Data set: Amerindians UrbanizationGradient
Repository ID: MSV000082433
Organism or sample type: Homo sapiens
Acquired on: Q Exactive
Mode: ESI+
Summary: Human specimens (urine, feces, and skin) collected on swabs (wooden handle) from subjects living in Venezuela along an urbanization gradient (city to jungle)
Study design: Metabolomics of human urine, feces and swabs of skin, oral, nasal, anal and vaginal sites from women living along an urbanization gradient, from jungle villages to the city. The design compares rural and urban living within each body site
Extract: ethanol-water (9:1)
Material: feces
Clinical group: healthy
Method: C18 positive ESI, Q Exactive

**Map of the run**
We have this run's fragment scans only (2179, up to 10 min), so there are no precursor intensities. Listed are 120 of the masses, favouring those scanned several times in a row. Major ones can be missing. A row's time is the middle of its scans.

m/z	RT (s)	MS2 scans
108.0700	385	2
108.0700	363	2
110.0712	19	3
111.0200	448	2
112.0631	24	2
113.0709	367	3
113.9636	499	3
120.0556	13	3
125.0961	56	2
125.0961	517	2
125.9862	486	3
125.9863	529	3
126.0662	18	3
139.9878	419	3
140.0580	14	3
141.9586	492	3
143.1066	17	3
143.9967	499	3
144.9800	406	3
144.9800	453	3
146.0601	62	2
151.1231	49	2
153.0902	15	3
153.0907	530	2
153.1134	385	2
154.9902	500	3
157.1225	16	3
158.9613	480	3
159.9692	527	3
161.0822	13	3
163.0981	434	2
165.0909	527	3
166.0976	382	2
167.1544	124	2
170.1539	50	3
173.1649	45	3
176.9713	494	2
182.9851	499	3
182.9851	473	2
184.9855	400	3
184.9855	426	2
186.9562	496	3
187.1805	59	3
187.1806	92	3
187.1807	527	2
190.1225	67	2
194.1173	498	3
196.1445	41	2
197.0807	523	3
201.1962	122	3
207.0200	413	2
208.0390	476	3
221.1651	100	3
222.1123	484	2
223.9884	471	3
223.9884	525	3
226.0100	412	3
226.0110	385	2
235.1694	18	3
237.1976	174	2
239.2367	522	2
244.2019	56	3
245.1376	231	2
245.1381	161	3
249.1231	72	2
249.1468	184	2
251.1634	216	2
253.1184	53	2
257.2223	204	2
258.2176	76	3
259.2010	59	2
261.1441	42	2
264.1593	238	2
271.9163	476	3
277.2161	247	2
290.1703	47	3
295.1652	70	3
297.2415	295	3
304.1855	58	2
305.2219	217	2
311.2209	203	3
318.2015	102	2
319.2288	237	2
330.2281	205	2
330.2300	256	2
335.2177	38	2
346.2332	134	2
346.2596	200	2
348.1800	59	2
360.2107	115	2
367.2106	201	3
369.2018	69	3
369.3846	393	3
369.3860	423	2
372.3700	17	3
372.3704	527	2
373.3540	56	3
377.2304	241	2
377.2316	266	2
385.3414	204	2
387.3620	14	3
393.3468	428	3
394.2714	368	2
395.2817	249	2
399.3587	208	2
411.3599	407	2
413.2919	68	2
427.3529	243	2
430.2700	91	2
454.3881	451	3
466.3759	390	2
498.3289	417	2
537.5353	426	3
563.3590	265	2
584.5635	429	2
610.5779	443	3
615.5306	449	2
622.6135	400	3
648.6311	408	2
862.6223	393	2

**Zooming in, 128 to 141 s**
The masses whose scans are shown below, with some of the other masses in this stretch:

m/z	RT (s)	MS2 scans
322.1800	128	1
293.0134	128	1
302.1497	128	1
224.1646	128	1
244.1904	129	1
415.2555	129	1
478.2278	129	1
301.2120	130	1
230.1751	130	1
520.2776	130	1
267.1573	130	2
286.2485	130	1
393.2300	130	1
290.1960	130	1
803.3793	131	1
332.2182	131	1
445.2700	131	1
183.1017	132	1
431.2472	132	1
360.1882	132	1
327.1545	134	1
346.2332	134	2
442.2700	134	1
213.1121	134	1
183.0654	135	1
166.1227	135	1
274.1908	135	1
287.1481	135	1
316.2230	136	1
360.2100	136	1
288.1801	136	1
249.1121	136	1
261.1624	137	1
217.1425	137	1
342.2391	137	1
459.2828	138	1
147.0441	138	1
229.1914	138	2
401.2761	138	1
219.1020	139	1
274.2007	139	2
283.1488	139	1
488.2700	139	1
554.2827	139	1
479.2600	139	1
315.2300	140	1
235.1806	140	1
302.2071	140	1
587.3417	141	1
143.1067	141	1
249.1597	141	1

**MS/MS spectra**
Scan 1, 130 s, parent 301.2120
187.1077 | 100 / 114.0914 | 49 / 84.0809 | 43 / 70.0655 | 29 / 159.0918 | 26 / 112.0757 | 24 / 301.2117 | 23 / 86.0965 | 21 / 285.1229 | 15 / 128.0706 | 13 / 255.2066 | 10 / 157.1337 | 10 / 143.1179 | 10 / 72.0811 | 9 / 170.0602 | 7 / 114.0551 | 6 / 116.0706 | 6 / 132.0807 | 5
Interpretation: Ion formula C15H29N2O4+; adduct and structure open. Confidence 0.99.

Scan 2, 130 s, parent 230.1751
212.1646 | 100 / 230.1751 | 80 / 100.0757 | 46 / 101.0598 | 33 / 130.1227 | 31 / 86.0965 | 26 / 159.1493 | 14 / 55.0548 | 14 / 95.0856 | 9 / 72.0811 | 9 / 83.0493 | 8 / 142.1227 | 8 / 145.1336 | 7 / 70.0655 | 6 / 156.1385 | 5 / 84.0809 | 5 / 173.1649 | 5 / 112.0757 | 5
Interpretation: Ion formula C12H24NO3+; adduct and structure open. Confidence 1.00.

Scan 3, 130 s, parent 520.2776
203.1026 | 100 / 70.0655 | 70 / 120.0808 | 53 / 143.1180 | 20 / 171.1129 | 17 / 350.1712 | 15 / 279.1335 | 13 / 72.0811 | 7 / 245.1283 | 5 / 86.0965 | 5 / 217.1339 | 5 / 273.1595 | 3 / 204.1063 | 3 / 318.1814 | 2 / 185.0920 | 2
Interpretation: C25H38N5O7+; most likely C25H37N5O7 as [M+H]+. No structure assigned. Confidence 1.00. Likely class: Polypeptides.
Possible structures for C25H37N5O7 [M+H]+ (probability):
CC(N)C(=O)NC(C(=O)NC(Cc1ccccc1)C(=O)N1CCCC1C(=O)NC(CO)C(=O)O)C(C)C (in silico) 0.14
something else 0.86

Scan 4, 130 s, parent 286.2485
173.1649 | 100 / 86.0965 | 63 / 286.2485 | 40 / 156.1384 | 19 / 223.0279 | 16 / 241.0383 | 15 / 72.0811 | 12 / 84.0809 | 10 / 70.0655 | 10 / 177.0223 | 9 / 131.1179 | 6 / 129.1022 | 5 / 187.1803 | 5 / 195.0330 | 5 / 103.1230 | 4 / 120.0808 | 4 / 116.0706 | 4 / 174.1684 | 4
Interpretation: Low-mass fragments fit 86.0965 C5H12N+, 84.0809 C5H10N+, 72.0811 C4H10N+, 70.0655 C4H8N+. Possible markers: 86.0965 (leucine or isoleucine immonium). Tentative formulas, best first: C15H32N3O2+ 0.16. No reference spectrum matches.

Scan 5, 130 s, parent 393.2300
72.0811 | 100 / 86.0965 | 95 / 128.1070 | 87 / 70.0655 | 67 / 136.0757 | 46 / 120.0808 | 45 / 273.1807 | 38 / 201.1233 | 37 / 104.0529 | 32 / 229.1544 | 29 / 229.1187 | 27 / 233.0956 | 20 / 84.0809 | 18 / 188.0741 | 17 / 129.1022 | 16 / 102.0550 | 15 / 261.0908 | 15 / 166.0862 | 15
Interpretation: Low-mass fragments fit 120.0808 C8H10N+, 86.0965 C5H12N+, 84.0809 C5H10N+, 72.0811 C4H10N+, 70.0655 C4H8N+. Possible markers: 120.0808 (phenylalanine immonium), 86.0965 (leucine or isoleucine immonium), 84.0809 (lysine or pipecolate immonium). Formula: undetermined. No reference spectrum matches.

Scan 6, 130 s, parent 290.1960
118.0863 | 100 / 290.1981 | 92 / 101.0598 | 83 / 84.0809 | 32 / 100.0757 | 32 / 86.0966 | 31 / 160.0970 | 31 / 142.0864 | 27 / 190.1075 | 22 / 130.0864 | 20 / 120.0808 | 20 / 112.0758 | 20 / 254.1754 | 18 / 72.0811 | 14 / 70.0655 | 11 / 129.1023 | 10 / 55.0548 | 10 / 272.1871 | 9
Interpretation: Neutral losses: 2 H2O to 254.1754. C14H28NO5+; most likely C14H27NO5 as [M+H]+. No structure assigned. A better scan would help confirm this. Confidence 0.80.

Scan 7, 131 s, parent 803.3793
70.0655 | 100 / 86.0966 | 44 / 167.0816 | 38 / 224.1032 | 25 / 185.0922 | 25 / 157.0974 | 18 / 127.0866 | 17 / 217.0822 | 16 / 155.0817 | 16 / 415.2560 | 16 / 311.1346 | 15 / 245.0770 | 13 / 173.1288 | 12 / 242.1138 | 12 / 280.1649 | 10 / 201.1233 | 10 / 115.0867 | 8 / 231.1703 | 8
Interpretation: Assigned ions: 167.0816 C8H11N2O2+, 86.0966 C5H12N+, 70.0655 C4H8N+. C33H55N8O15+; most likely C33H54N8O15 as [M+H]+. No structure assigned. Confidence 0.78. Likely class: Polypeptides.

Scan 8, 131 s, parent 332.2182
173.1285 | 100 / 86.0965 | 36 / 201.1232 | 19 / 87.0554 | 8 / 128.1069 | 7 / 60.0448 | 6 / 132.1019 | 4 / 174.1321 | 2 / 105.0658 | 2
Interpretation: C15H30N3O5+; most likely C15H29N3O5 as [M+H]+. No structure assigned. Confidence 1.00. Likely class: Carboxylic acids and derivatives.
Possible structures for C15H29N3O5 [M+H]+ (probability):
Ser-Ile-Ile, CCC(C)C(NC(=O)C(NC(=O)C(N)CO)C(C)CC)C(=O)O 0.16
Ser-Ile-Leu, CCC(C)C(NC(=O)C(N)CO)C(=O)NC(CC(C)C)C(=O)O 0.10
Ser-Leu-Leu, CC(C)CC(NC(=O)C(CC(C)C)NC(=O)C(N)CO)C(=O)O 0.04
Ser-Leu-Ile, CCC(C)C(NC(=O)C(CC(C)C)NC(=O)C(N)CO)C(=O)O 0.04
something else 0.66

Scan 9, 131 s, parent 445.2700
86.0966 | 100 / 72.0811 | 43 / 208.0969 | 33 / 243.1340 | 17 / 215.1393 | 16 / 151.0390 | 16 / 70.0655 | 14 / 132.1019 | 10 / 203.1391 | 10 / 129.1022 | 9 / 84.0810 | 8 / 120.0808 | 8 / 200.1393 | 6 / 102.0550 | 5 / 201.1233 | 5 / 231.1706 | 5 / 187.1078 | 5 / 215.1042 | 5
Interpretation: Low-mass fragments fit 120.0808 C8H10N+, 86.0966 C5H12N+, 84.0810 C5H10N+, 72.0811 C4H10N+, 70.0655 C4H8N+. Possible markers: 86.0966 (leucine or isoleucine immonium). Tentative formulas, best first: C25H37N2O5+ 0.40. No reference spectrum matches.

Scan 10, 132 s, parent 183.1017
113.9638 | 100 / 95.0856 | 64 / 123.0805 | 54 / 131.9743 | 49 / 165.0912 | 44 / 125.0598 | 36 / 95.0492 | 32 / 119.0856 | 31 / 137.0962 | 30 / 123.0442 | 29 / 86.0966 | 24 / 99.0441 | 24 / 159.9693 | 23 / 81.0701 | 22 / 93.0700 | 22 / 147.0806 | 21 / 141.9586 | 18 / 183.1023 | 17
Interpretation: Neutral losses: H2O to 165.0912, CH2O2 to 137.0962, C2H4O2 to 123.0805, CH2O2 + H2O to 119.0856. Low-mass fragments fit 119.0856 C9H11+, 95.0856 C7H11+, 93.0700 C7H9+, 81.0701 C6H9+. Formula: undetermined. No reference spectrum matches.

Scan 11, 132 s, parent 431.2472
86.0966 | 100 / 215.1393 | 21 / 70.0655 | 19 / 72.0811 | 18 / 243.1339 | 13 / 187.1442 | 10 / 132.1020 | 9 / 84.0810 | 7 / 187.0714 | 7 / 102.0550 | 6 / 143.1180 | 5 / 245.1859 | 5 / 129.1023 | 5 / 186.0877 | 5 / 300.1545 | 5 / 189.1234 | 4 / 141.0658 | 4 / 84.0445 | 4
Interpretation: Peaks explained: 215.1393 C10H19N2O3+, 86.0966 C5H12N+, 72.0811 C4H10N+, 70.0655 C4H8N+. C19H35N4O7+; most likely C19H34N4O7 as [M+H]+. No structure assigned. Confidence 0.92.

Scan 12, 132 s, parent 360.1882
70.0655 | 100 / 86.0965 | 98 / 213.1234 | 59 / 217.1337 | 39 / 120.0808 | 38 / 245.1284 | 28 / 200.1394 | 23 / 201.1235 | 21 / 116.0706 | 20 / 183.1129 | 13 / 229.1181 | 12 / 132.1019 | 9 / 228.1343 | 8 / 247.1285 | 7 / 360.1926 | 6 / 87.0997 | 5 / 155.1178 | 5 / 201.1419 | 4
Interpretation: Low-mass fragments fit 120.0808 C8H10N+, 116.0706 C5H10NO2+, 86.0965 C5H12N+, 70.0655 C4H8N+. Possible markers: 120.0808 (phenylalanine immonium), 86.0965 (leucine or isoleucine immonium), 70.0655 (proline immonium). Formula: undetermined. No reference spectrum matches.

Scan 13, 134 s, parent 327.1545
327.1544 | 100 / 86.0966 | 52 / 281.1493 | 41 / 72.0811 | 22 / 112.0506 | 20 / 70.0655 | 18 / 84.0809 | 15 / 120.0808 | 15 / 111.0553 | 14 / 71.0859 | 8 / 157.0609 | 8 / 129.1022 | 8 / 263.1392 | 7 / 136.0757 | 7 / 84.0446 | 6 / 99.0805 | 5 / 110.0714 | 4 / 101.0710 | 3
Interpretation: Fragments: 281.1493 C14H21N2O4+, 86.0966 C5H12N+, 72.0811 C4H10N+. Ion formula probably C15H23N2O6+. Confidence 0.80.

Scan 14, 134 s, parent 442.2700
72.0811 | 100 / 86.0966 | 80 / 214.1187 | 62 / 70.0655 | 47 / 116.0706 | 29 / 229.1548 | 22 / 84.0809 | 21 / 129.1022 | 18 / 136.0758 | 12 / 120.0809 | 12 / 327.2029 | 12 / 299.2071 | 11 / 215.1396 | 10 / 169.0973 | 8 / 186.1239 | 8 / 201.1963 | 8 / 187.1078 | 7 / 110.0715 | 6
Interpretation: Ion formula probably C25H36N3O4+. A better scan would help confirm this. Confidence 0.73.
Possible structures for C25H35N3O4 [M+H]+ (probability):
NCCCCN(CCCNC(=O)CCc1ccc(O)cc1)C(=O)CCc1ccc(O)cc1 (in silico) 0.10
something else 0.90

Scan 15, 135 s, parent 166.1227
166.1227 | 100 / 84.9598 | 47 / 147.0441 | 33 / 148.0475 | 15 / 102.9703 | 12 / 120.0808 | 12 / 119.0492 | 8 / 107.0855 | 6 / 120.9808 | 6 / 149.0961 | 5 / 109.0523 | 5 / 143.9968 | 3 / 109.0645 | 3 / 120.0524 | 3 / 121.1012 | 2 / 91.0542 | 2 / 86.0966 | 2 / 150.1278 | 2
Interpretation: Neutral losses: NH3 to 149.0961, C2H6O to 120.0808. Ion formula C10H16NO+; adduct and structure open.

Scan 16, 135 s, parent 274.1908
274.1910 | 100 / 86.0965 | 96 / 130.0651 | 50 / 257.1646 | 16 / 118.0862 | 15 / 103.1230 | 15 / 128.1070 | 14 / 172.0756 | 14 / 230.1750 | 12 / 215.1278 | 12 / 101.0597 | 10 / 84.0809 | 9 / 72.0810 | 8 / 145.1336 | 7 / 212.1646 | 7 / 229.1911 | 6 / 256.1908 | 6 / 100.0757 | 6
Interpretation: C16H24N3O+; most likely C16H23N3O as [M+H]+. No structure assigned. Confidence 0.92. Likely class: Indoles and derivatives.
Possible structures for C16H23N3O [M+H]+ (probability):
NCCCCCNC(=O)CCc1c[nH]c2ccccc12 (in silico) 0.20
something else 0.80

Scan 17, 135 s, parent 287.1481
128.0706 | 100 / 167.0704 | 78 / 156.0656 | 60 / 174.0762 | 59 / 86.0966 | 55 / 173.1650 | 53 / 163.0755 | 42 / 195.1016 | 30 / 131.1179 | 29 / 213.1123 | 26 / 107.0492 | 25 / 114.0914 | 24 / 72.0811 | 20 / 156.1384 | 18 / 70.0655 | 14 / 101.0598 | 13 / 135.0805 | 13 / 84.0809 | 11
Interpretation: Low-mass fragments fit 86.0966 C5H12N+, 84.0809 C5H10N+, 72.0811 C4H10N+, 70.0655 C4H8N+. Possible markers: 86.0966 (leucine or isoleucine immonium). Formula: undetermined. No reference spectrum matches.

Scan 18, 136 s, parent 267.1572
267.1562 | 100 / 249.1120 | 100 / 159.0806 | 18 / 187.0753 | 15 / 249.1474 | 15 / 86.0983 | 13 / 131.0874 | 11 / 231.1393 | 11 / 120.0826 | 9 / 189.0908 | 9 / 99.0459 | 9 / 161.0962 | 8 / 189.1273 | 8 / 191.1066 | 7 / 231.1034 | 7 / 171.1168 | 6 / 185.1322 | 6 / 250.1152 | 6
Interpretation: Neutral losses: H2O to 249.1474. Formula: undetermined. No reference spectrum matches.

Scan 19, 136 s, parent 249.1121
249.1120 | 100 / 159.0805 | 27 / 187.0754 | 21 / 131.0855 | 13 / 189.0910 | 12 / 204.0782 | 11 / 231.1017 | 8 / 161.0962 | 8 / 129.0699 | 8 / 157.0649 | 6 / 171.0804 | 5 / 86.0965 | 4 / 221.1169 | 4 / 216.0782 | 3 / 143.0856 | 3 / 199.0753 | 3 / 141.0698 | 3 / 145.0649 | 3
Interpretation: Neutral losses: H2O to 231.1017, CO to 221.1169, C2H4O2 to 189.0910. Low-mass fragments fit 143.0856 C11H11+, 141.0698 C11H9+, 131.0855 C10H11+, 129.0699 C10H9+, 86.0965 C5H12N+. Possible markers: 86.0965 (leucine or isoleucine immonium). Formula: undetermined. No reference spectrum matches.

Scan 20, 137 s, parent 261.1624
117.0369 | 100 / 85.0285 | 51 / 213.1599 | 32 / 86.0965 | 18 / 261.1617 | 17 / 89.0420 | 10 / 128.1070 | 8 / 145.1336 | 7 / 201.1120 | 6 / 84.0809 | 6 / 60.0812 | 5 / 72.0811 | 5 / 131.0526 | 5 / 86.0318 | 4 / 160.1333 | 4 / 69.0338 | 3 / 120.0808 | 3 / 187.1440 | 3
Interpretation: Neutral losses: CH4S to 213.1599. C12H25N2O2S+; most likely C12H24N2O2S as [M+H]+. No structure assigned. Confidence 0.84.
Possible structures for C12H24N2O2S [M+H]+ (probability):
4-methylsulfanyl-N-(3-morpholin-4-ylpropyl)butanamide, CSCCCC(=O)NCCCN1CCOCC1 0.15
something else 0.85

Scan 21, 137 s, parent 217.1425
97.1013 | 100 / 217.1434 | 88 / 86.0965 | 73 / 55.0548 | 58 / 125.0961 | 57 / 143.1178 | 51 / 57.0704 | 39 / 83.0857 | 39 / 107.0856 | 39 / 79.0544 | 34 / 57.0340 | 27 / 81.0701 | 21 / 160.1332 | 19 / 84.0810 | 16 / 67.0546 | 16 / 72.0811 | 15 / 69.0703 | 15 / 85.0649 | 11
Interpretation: Low-mass fragments fit 97.1013 C7H13+, 86.0965 C5H12N+, 83.0857 C6H11+, 57.0704 C4H9+, 55.0548 C4H7+. Possible markers: 86.0965 (leucine or isoleucine immonium). Formula: undetermined. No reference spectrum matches.

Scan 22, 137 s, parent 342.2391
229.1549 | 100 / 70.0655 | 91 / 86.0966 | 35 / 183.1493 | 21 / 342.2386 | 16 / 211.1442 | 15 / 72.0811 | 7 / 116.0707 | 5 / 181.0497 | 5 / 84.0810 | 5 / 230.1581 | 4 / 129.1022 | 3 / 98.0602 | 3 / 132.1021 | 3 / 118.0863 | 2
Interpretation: Characteristic ions: 86.0966 leucine/isoleucine immonium, 72.0811 valine immonium, 70.0655 pyrrolinium (proline/pyrrolidine immonium). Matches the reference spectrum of diprotin A. Formula C17H31N3O4, ion [M+H]+, structure CCC(C)C(N)C(=O)N1CCCC1C(=O)NC(C(=O)O)C(C)CC. Isomers are not excluded. Compound class: Carboxylic acids and derivatives.

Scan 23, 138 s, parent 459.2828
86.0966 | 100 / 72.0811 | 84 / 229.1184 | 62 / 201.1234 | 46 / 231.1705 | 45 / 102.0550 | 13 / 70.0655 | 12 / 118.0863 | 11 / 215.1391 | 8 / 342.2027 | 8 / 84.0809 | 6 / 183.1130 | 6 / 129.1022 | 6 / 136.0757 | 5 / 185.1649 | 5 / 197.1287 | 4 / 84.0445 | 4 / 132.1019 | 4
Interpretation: Ion formula probably C21H39N4O7+. Confidence 0.70.

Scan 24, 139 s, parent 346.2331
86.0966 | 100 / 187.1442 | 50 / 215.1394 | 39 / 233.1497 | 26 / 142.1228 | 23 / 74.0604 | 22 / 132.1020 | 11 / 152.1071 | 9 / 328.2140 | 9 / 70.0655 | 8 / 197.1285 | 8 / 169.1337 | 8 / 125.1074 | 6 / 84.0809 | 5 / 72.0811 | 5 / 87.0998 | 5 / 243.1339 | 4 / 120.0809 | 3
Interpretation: Fragment formulas: 233.1497 C10H21N2O4+, 215.1394 C10H19N2O3+, 187.1442 C9H19N2O2+, 86.0966 C5H12N+. C16H32N3O5+; most likely C16H31N3O5 as [M+H]+. No structure assigned. Confidence 0.97. Likely class: Polypeptides.
Possible structures for C16H31N3O5 [M+H]+ (probability):
Thr-Ile-Ile, CCC(C)C(NC(=O)C(NC(=O)C(N)C(C)O)C(C)CC)C(=O)O 0.13
Thr-Ile-Leu, CCC(C)C(NC(=O)C(N)C(C)O)C(=O)NC(CC(C)C)C(=O)O 0.07
Thr-Leu-Ile, CCC(C)C(NC(=O)C(CC(C)C)NC(=O)C(N)C(C)O)C(=O)O 0.05
something else 0.75

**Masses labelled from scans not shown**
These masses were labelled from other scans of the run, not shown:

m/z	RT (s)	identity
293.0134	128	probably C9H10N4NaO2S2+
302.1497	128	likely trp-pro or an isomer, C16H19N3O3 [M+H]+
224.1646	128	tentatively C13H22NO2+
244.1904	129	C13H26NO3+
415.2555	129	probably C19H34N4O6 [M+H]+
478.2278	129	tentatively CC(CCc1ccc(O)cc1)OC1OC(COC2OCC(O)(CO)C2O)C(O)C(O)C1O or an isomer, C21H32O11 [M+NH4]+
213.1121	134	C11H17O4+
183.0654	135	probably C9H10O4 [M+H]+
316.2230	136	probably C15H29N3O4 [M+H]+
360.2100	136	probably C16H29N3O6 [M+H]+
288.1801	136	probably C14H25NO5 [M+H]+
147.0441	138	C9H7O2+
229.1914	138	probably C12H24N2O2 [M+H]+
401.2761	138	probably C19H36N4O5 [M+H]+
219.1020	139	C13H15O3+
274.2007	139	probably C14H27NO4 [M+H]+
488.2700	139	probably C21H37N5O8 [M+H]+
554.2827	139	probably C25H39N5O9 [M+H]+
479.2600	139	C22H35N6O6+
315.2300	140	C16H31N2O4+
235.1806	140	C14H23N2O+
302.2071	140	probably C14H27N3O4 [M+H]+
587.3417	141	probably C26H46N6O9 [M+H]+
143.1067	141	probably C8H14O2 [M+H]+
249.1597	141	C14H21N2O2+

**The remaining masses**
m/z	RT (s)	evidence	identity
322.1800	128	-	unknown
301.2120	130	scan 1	C15H29N2O4+
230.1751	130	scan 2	C12H24NO3+
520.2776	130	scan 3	probably C25H37N5O7 [M+H]+
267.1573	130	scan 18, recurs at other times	unknown (perhaps background, or a peak's tail)
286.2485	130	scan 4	unknown
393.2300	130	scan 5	unknown
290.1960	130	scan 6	probably C14H27NO5 [M+H]+
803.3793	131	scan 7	probably C33H54N8O15 [M+H]+
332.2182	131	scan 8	probably C15H29N3O5 [M+H]+
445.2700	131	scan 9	unknown
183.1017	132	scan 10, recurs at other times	unknown (perhaps background, or a peak's tail)
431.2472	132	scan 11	probably C19H34N4O7 [M+H]+
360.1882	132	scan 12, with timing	probably [M+2Na-H]+ of the molecule that gives 316.2230 (C15H29N3O4)
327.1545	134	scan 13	tentatively C15H23N2O6+
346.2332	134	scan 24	probably C16H31N3O5 [M+H]+
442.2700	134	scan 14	tentatively C25H36N3O4+
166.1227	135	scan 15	probably C10H16NO+
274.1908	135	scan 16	probably C16H23N3O [M+H]+
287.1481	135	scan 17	unknown
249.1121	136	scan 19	unknown
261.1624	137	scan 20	probably C12H24N2O2S [M+H]+
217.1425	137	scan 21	unknown
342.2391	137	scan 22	putatively diprotin A or an isomer, C17H31N3O4 [M+H]+
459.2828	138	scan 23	tentatively C21H39N4O7+
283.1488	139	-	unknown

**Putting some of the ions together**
- At 136 s, 2 masses probably come from one molecule, C15H29N3O4: 316.2230 [M+H]+ and 360.1882 [M+2Na-H]+.